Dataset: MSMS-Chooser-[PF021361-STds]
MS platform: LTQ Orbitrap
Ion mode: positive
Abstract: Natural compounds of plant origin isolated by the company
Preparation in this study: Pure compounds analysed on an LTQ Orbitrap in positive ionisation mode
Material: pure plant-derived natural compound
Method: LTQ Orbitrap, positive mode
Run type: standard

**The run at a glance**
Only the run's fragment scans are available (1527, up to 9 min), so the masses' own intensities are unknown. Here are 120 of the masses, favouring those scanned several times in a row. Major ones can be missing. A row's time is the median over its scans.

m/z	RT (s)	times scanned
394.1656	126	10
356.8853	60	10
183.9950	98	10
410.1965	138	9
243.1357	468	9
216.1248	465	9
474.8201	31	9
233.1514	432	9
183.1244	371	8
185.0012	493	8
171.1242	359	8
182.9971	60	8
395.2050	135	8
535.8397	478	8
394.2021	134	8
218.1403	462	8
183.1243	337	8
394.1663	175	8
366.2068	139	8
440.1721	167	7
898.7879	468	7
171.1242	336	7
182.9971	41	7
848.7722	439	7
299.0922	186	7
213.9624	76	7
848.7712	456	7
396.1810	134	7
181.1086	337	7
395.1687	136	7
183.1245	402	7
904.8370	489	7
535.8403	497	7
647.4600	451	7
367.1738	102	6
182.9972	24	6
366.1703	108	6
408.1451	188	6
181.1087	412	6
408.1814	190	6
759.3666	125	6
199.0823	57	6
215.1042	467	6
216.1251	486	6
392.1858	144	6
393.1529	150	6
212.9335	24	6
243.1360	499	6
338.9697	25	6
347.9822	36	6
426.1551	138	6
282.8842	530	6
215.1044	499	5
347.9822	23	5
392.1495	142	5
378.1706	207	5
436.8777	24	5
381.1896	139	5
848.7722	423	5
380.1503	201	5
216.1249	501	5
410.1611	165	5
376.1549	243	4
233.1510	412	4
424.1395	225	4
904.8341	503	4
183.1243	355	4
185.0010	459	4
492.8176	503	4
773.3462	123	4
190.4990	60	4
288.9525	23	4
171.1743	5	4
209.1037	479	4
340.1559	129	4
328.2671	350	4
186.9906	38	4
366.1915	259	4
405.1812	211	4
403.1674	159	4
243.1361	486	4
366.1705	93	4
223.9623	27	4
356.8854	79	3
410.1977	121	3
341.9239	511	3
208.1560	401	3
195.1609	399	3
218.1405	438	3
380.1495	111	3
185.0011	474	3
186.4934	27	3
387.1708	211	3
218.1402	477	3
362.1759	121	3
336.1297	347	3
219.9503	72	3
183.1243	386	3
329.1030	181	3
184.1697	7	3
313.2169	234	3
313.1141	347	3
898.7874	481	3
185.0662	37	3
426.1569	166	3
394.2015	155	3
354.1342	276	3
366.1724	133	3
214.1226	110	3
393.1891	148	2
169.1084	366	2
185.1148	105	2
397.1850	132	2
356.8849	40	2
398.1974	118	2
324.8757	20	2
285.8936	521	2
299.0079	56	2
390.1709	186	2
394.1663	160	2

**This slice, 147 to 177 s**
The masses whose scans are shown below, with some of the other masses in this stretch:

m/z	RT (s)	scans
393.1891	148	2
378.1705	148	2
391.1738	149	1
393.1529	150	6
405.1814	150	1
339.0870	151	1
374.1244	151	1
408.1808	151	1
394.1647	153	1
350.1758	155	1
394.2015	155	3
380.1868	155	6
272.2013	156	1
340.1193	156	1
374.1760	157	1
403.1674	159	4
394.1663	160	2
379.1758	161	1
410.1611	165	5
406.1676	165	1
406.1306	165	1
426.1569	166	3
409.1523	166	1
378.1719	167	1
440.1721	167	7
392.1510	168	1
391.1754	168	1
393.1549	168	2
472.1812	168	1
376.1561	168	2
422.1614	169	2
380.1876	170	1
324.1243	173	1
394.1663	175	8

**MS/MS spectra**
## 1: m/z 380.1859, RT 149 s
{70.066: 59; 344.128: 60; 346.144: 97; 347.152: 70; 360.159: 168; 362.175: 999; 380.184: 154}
Likely formula C23H25NO4 ([M+H]+, ion C23H26NO4+).
Ranked candidates for C23H25NO4 [M+H]+:
  Pergularinine, COc1ccc2c3c(c4cc(OC)c(OC)cc4c2c1)CN1CCCC1C3O 18%
  COc1ccc2c3c(c4cc(OC)c(OC)cc4c2c1)C(O)C1CCCN1C3 12%
  COc1cnc2c3c(c4cc(OC)c(OC)cc4c2c1)CC1CCCC1C3O 5%
  not listed 65%
Peak assignments:
  70.066 C4H8N+
  346.144 C22H20NO3+
  362.175 C23H24NO3+ loss of H2O
  380.184 C23H26NO4+ precursor

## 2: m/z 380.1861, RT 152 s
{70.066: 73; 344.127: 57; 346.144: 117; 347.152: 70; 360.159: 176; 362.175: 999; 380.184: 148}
Likely formula C23H25NO4 ([M+H]+, ion C23H26NO4+).
Ranked candidates for C23H25NO4 [M+H]+:
  Pergularinine, COc1ccc2c3c(c4cc(OC)c(OC)cc4c2c1)CN1CCCC1C3O 18%
  COc1ccc2c3c(c4cc(OC)c(OC)cc4c2c1)C(O)C1CCCN1C3 12%
  COc1cnc2c3c(c4cc(OC)c(OC)cc4c2c1)CC1CCCC1C3O 5%
  not listed 65%
Peak assignments:
  70.066 C4H8N+
  346.144 C22H20NO3+
  362.175 C23H24NO3+ loss of H2O
  380.184 C23H26NO4+ precursor

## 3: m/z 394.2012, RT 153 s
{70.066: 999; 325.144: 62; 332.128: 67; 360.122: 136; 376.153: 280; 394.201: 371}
Ion formula C24H28NO4+; adduct and structure open. Class: Phenanthrenes and derivatives.
Peak assignments:
  70.066 C4H8N+
  325.144 C20H21O4+ loss of C4H7N
  332.128 C21H18NO3+
  394.201 C24H28NO4+ precursor

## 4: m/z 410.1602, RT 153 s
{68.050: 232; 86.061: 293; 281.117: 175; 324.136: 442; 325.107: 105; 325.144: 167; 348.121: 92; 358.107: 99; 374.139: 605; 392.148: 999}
Likely formula C23H23NO6 ([M+H]+, ion C23H24NO6+).
Peak assignments:
  68.050 C4H6N+
  86.061 C4H8NO+
  281.117 C18H17O3+
  325.107 C19H17O5+ loss of C4H7NO
  325.144 C20H21O4+ loss of C3H3NO2
  348.121 C21H18NO4+ loss of C2H6O2
  358.107 C22H16NO4+
  374.139 C23H20NO4+ loss of 2 H2O
  392.148 C23H22NO5+ loss of H2O

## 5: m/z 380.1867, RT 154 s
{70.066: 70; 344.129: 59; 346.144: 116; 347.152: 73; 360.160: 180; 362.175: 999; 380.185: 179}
Likely formula C23H25NO4 ([M+H]+, ion C23H26NO4+).
Ranked candidates for C23H25NO4 [M+H]+:
  Pergularinine, COc1ccc2c3c(c4cc(OC)c(OC)cc4c2c1)CN1CCCC1C3O 18%
  COc1ccc2c3c(c4cc(OC)c(OC)cc4c2c1)C(O)C1CCCN1C3 12%
  COc1cnc2c3c(c4cc(OC)c(OC)cc4c2c1)CC1CCCC1C3O 5%
  not listed 65%
Peak assignments:
  70.066 C4H8N+
  346.144 C22H20NO3+
  362.175 C23H24NO3+ loss of H2O
  380.185 C23H26NO4+ precursor

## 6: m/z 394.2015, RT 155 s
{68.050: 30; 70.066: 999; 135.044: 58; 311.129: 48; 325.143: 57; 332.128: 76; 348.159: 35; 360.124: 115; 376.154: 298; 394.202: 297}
Ion formula C24H28NO4+; adduct and structure open. Class: Phenanthrenes and derivatives.
Peak assignments:
  70.066 C4H8N+
  135.044 C8H7O2+
  311.129 C19H19O4+ loss of C5H9N
  325.143 C20H21O4+ loss of C4H7N
  332.128 C21H18NO3+
  394.202 C24H28NO4+ precursor

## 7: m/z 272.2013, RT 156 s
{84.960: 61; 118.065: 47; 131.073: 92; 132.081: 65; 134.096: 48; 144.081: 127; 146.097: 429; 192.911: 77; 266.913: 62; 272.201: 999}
Ion formula C18H26NO+; adduct and structure open.
Ranked candidates for C18H27NO2 [M+H-H2O]+:
  Alifedrine, CC(NCCC(=O)C1CCCCC1)C(O)c1ccccc1 29%
  not listed 71%
Peak assignments:
  118.065 C8H8N+
  132.081 C9H10N+
  134.096 C9H12N+
  144.081 C10H10N+
  146.097 C10H12N+
  272.201 C18H26NO+ precursor

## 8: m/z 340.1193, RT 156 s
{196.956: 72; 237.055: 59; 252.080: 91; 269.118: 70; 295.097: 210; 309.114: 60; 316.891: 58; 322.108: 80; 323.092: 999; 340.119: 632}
Ion formula probably C19H18NO5+.
Peak assignments:
  237.055 C15H9O3+
  269.118 C17H17O3+ loss of C2HNO2
  295.097 C18H15O4+ loss of CH3NO
  322.108 C19H16NO4+ loss of H2O
  323.092 C19H15O5+ loss of NH3
  340.119 C19H18NO5+ precursor

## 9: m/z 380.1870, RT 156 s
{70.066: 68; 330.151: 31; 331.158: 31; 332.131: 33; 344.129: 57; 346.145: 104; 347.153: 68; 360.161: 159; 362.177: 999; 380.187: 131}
Likely formula C23H25NO4 ([M+H]+, ion C23H26NO4+).
Ranked candidates for C23H25NO4 [M+H]+:
  Pergularinine, COc1ccc2c3c(c4cc(OC)c(OC)cc4c2c1)CN1CCCC1C3O 18%
  COc1ccc2c3c(c4cc(OC)c(OC)cc4c2c1)C(O)C1CCCN1C3 12%
  COc1cnc2c3c(c4cc(OC)c(OC)cc4c2c1)CC1CCCC1C3O 5%
  not listed 65%
Peak assignments:
  70.066 C4H8N+
  346.145 C22H20NO3+
  362.177 C23H24NO3+ loss of H2O
  380.187 C23H26NO4+ precursor

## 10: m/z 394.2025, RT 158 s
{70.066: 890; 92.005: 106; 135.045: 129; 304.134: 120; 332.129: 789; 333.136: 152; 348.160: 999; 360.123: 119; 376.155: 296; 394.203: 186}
Ion formula C24H28NO4+; adduct and structure open. Class: Phenanthrenes and derivatives. A better scan would help confirm this.
Peak assignments:
  70.066 C4H8N+
  135.045 C8H7O2+
  304.134 C20H18NO2+ loss of C4H10O2
  332.129 C21H18NO3+
  348.160 C22H22NO3+ loss of C2H6O
  394.203 C24H28NO4+ precursor

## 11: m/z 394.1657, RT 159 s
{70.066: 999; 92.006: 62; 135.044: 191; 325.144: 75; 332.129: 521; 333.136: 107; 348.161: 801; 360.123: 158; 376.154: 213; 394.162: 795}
Likely formula C23H23NO5 ([M+H]+, ion C23H24NO5+).
Peak assignments:
  70.066 C4H8N+
  135.044 C8H7O2+
  325.144 C20H21O4+ loss of C3H3NO
  332.129 C21H18NO3+ loss of C2H6O2
  348.161 C22H22NO3+ loss of CH2O2
  360.123 C22H18NO4+
  376.154 C23H22NO4+ loss of H2O
  394.162 C23H24NO5+ precursor

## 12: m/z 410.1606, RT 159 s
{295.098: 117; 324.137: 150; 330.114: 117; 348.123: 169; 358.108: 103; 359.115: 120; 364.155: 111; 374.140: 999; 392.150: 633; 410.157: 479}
Ion formula C23H24NO6+; adduct and structure open.
Peak assignments:
  295.098 C18H15O4+
  330.114 C21H16NO3+
  348.123 C21H18NO4+ loss of C2H6O2
  358.108 C22H16NO4+
  364.155 C22H22NO4+ loss of CH2O2
  374.140 C23H20NO4+ loss of 2 H2O
  392.150 C23H22NO5+ loss of H2O
  410.157 C23H24NO6+ precursor

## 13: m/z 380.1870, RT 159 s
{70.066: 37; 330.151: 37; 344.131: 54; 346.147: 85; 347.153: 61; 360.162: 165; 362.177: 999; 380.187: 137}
Likely formula C23H25NO4 ([M+H]+, ion C23H26NO4+).
Ranked candidates for C23H25NO4 [M+H]+:
  Pergularinine, COc1ccc2c3c(c4cc(OC)c(OC)cc4c2c1)CN1CCCC1C3O 18%
  COc1ccc2c3c(c4cc(OC)c(OC)cc4c2c1)C(O)C1CCCN1C3 12%
  COc1cnc2c3c(c4cc(OC)c(OC)cc4c2c1)CC1CCCC1C3O 5%
  not listed 65%
Peak assignments:
  346.147 C22H20NO3+
  362.177 C23H24NO3+ loss of H2O
  380.187 C23H26NO4+ precursor

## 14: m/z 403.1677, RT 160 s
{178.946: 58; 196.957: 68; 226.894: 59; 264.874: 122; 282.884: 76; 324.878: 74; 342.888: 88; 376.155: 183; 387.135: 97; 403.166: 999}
Mass differences fit HCN to 376.155.

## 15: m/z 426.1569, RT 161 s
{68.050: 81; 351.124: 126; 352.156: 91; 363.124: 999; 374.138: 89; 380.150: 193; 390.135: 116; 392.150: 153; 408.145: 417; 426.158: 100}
Mass differences fit H2O to 408.145, 2 H2O to 390.135, CH2O2 to 380.150, C2H5NO2 to 351.124. Tentative formulas, best first: C23H24NO7+, score 0.76; C23H25ClN3O3+, score 0.10. The first would be C23H23NO7 as [M+H]+. If C23H24NO7+: fragment formulas: 408.145 C23H22NO6+, 390.135 C23H20NO5+, 380.150 C22H22NO5+, 363.124 C22H19O5+, 352.156 C21H22NO4+, 351.124 C21H19O5+, 68.050 C4H6N+.

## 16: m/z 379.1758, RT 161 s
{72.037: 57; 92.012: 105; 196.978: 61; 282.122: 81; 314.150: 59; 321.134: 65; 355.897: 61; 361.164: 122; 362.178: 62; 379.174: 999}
Ion formula probably C20H27O7+.

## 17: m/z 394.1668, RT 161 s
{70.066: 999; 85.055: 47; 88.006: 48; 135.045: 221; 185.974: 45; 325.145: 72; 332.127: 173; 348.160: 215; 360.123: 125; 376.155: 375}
Mass differences fit H2O to 376.155, CH2O2 to 348.160. Low-mass fragments fit 70.066 C4H8N+. Commonly read as 70.066 (proline immonium), though other structures fit. Tentative formulas, best first: C18H29NNaO5S+, score 0.16.

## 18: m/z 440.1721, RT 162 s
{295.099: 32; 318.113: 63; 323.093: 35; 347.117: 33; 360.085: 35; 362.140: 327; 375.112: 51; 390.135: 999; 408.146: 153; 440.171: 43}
Mass differences fit CH4O to 408.146. Tentative formulas, best first: C24H26NO7+, score 0.54. If C24H26NO7+: fragment formulas: 408.146 C23H22NO6+, 390.135 C23H20NO5+, 362.140 C22H20NO4+, 318.113 C20H16NO3+.

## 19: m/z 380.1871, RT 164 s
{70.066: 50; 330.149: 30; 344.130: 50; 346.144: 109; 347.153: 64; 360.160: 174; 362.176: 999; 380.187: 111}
Likely formula C23H25NO4 ([M+H]+, ion C23H26NO4+).
Ranked candidates for C23H25NO4 [M+H]+:
  Pergularinine, COc1ccc2c3c(c4cc(OC)c(OC)cc4c2c1)CN1CCCC1C3O 18%
  COc1ccc2c3c(c4cc(OC)c(OC)cc4c2c1)C(O)C1CCCN1C3 12%
  COc1cnc2c3c(c4cc(OC)c(OC)cc4c2c1)CC1CCCC1C3O 5%
  not listed 65%
Peak assignments:
  70.066 C4H8N+
  346.144 C22H20NO3+
  362.176 C23H24NO3+ loss of H2O
  380.187 C23H26NO4+ precursor

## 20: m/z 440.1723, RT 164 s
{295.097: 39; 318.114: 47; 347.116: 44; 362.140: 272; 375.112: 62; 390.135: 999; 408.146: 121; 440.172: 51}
Mass differences fit CH4O to 408.146. Tentative formulas, best first: C24H26NO7+, score 0.85. The first would be C24H25NO7 as [M+H]+. If C24H26NO7+: assigned ions: 408.146 C23H22NO6+, 390.135 C23H20NO5+, 362.140 C22H20NO4+, 318.114 C20H16NO3+.

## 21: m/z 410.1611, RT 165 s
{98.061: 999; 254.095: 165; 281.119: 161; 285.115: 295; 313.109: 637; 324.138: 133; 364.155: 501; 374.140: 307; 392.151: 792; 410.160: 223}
Likely formula C23H23NO6 ([M+H]+, ion C23H24NO6+).
Peak assignments:
  98.061 C5H8NO+
  281.119 C18H17O3+
  313.109 C18H17O5+ loss of C5H7NO
  364.155 C22H22NO4+ loss of CH2O2
  374.140 C23H20NO4+ loss of 2 H2O
  392.151 C23H22NO5+ loss of H2O
  410.160 C23H24NO6+ precursor

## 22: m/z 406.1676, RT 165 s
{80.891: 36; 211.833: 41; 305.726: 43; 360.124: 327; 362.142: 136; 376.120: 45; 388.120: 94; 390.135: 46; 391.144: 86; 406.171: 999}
Mass differences fit C2H6O to 360.124. Tentative formulas, best first: C24H24NO5+, score 0.17; C24H25ClN3O+, score 0.11.

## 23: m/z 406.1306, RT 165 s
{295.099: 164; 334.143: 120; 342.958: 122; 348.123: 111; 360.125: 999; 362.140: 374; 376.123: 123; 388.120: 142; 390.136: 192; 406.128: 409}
Mass differences fit H2O to 388.120, CO2 to 362.140, CH2O2 to 360.125. Tentative formulas, best first: C23H20NO6+, score 0.82; C18H25NNaO6S+, score 0.10. The first would be C23H19NO6 as [M+H]+. If C23H20NO6+: fragments: 388.120 C23H18NO5+, 362.140 C22H20NO4+, 360.125 C22H18NO4+, 348.123 C21H18NO4+, 334.143 C21H20NO3+.

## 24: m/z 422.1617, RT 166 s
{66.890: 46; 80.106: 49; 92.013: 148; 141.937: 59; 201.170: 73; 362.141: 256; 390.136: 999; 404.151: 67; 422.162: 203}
Mass differences fit CH4O to 390.136, C2H4O2 to 362.141.

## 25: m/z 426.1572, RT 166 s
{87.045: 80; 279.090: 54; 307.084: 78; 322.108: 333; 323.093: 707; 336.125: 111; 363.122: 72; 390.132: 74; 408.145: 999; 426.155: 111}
Mass differences fit H2O to 408.145. Tentative formulas, best first: C23H24NO7+, score 0.76. The first would be C23H23NO7 as [M+H]+. If C23H24NO7+: assigned ions: 408.145 C23H22NO6+, 390.132 C23H20NO5+, 363.122 C22H19O5+, 336.125 C20H18NO4+, 323.093 C19H15O5+, 322.108 C19H16NO4+, 87.045 C4H7O2+.

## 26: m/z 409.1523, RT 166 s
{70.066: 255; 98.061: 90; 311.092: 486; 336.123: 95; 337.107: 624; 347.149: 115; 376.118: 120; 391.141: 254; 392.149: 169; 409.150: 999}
Mass differences fit H2O to 391.141. Low-mass fragments fit 70.066 C4H8N+. Commonly read as 70.066 (proline immonium), though other structures fit. Tentative formulas, best first: C26H21N2O3+, score 0.11.

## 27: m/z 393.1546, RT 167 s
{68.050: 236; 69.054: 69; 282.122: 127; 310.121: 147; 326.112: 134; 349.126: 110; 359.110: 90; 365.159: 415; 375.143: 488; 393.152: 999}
Ion formula probably C23H22NO5+. What was isolated is the M+1 isotope of that ion.

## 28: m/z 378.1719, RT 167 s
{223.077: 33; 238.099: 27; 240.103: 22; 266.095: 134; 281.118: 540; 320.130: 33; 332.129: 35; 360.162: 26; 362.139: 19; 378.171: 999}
Tentative formulas, best first: C23H24NO4+, score 0.87. If C23H24NO4+: assigned ions: 360.162 C23H22NO3+, 332.129 C21H18NO3+, 320.130 C20H18NO3+, 281.118 C18H17O3+, 266.095 C20H12N+, 240.103 C15H14NO2+, 223.077 C15H11O2+.

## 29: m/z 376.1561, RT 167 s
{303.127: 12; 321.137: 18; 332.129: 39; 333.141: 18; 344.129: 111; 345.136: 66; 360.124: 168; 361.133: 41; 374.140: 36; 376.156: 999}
Ion formula probably C23H22NO4+. Another ion of the same compound would help confirm this.
Peak assignments:
  332.129 C21H18NO3+ loss of C2H4O
  344.129 C22H18NO3+ loss of CH4O
  360.124 C22H18NO4+ loss of CH4
  376.156 C23H22NO4+ precursor

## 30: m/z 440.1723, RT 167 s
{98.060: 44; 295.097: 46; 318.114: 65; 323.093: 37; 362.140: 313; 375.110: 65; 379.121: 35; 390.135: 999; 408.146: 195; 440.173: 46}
Mass differences fit CH4O to 408.146. Tentative formulas, best first: C24H26NO7+, score 0.48.

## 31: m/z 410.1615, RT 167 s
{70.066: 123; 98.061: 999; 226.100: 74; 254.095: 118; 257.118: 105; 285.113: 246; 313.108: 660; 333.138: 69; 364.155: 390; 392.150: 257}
Likely formula C23H23NO6 ([M+H]+, ion C23H24NO6+).
Peak assignments:
  70.066 C4H8N+
  98.061 C5H8NO+
  257.118 C16H17O3+
  285.113 C17H17O4+
  313.108 C18H17O5+ loss of C5H7NO
  364.155 C22H22NO4+ loss of CH2O2
  392.150 C23H22NO5+ loss of H2O

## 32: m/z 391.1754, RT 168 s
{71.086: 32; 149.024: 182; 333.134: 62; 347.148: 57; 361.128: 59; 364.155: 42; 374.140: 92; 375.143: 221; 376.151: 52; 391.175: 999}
Low-mass fragments fit 71.086 C5H11+.

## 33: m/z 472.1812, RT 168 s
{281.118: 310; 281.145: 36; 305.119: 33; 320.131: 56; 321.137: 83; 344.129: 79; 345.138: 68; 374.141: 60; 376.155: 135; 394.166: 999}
Tentative formulas, best first: C25H30NO6S+, score 0.12.

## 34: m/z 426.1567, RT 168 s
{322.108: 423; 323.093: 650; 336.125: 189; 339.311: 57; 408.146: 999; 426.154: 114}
Mass differences fit H2O to 408.146. Tentative formulas, best first: C23H24NO7+, score 0.70. The first would be C23H23NO7 as [M+H]+. If C23H24NO7+: fragments: 408.146 C23H22NO6+, 336.125 C20H18NO4+, 323.093 C19H15O5+, 322.108 C19H16NO4+.

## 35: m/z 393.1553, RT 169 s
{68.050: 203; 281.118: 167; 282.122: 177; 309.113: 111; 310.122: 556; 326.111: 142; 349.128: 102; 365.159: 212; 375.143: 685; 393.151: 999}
Ion formula probably C23H22NO5+. What was isolated is the M+1 isotope of that ion.

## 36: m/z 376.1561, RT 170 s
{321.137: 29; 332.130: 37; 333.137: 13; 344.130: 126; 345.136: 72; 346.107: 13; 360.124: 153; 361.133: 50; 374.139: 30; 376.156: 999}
Ion formula C23H22NO4+; adduct and structure open. Another ion of the same compound would help confirm this.
Peak assignments:
  332.130 C21H18NO3+ loss of C2H4O
  344.130 C22H18NO3+ loss of CH4O
  346.107 C21H16NO4+ loss of C2H6
  360.124 C22H18NO4+ loss of CH4
  376.156 C23H22NO4+ precursor

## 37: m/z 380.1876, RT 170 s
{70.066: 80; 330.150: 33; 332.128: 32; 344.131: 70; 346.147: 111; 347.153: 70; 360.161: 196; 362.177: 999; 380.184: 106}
Likely formula C23H25NO4 ([M+H]+, ion C23H26NO4+).
Ranked candidates for C23H25NO4 [M+H]+:
  Pergularinine, COc1ccc2c3c(c4cc(OC)c(OC)cc4c2c1)CN1CCCC1C3O 18%
  COc1ccc2c3c(c4cc(OC)c(OC)cc4c2c1)C(O)C1CCCN1C3 12%
  COc1cnc2c3c(c4cc(OC)c(OC)cc4c2c1)CC1CCCC1C3O 5%
  not listed 65%
Peak assignments:
  70.066 C4H8N+
  346.147 C22H20NO3+
  362.177 C23H24NO3+ loss of H2O
  380.184 C23H26NO4+ precursor

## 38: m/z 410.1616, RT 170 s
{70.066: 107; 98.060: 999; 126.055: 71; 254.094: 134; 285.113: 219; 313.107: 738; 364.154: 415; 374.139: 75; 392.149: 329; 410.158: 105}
Likely formula C23H23NO6 ([M+H]+, ion C23H24NO6+).
Peak assignments:
  70.066 C4H8N+
  98.060 C5H8NO+
  126.055 C6H8NO2+
  285.113 C17H17O4+
  313.107 C18H17O5+ loss of C5H7NO
  364.154 C22H22NO4+ loss of CH2O2
  374.139 C23H20NO4+ loss of 2 H2O
  392.149 C23H22NO5+ loss of H2O
  410.158 C23H24NO6+ precursor

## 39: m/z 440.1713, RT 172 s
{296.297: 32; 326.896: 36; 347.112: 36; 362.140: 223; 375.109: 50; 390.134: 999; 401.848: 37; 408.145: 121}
Mass differences fit CH4O to 408.145. Tentative formulas, best first: C24H26NO7+, score 0.47.

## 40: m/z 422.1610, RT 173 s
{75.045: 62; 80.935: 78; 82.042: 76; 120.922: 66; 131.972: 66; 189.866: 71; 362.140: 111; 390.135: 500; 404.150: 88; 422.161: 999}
Mass differences fit H2O to 404.150, CH4O to 390.135, C2H4O2 to 362.140. Low-mass fragments fit 75.045 C3H7O2+. Tentative formulas, best first: C19H29NNaO6S+, score 0.12; C24H25ClN3O2+, score 0.09.

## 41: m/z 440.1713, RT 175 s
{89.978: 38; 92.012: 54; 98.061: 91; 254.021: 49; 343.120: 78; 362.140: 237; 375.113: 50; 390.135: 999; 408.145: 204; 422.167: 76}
Mass differences fit CH4O to 408.145. Tentative formulas, best first: C24H26NO7+, score 0.74; C16H30N3O9S+, score 0.13; C21H30NO7S+, score 0.09. If C24H26NO7+: fragments: 408.145 C23H22NO6+, 390.135 C23H20NO5+, 362.140 C22H20NO4+, 343.120 C19H19O6+, 98.061 C5H8NO+.

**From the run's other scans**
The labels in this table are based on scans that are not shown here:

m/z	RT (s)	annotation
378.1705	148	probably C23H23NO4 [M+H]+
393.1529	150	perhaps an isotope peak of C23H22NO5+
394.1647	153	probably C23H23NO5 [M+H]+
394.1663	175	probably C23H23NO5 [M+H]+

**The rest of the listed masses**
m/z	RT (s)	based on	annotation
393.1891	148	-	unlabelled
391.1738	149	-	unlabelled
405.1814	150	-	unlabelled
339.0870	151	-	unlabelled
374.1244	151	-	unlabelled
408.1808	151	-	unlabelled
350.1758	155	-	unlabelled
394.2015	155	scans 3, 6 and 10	C24H28NO4+
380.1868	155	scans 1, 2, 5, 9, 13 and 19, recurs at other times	probably C23H25NO4 [M+H]+ (perhaps background, or a peak's tail)
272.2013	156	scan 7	C18H26NO+
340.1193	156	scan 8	tentatively C19H18NO5+
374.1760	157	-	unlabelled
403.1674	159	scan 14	unlabelled
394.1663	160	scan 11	probably C23H23NO5 [M+H]+
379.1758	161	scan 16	tentatively C20H27O7+
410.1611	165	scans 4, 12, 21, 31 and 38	probably C23H23NO6 [M+H]+
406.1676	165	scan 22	unlabelled
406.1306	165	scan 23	unlabelled
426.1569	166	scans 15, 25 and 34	unlabelled
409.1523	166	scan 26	unlabelled
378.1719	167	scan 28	unlabelled
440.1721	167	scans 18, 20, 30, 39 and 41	unlabelled
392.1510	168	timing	probably [M+H-H2O]+ of the molecule that gives 410.1611 (C23H23NO6)
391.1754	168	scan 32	unlabelled
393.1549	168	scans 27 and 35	perhaps an isotope peak of C23H22NO5+
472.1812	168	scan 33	unlabelled
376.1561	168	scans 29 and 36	tentatively C23H22NO4+
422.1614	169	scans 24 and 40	unlabelled
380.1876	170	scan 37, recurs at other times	probably C23H25NO4 [M+H]+ (perhaps background, or a peak's tail)
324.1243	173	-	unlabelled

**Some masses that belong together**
- At 165 s, 2 masses probably come from one molecule, C23H23NO6: 410.1611 [M+H]+ and 392.1510 [M+H-H2O]+.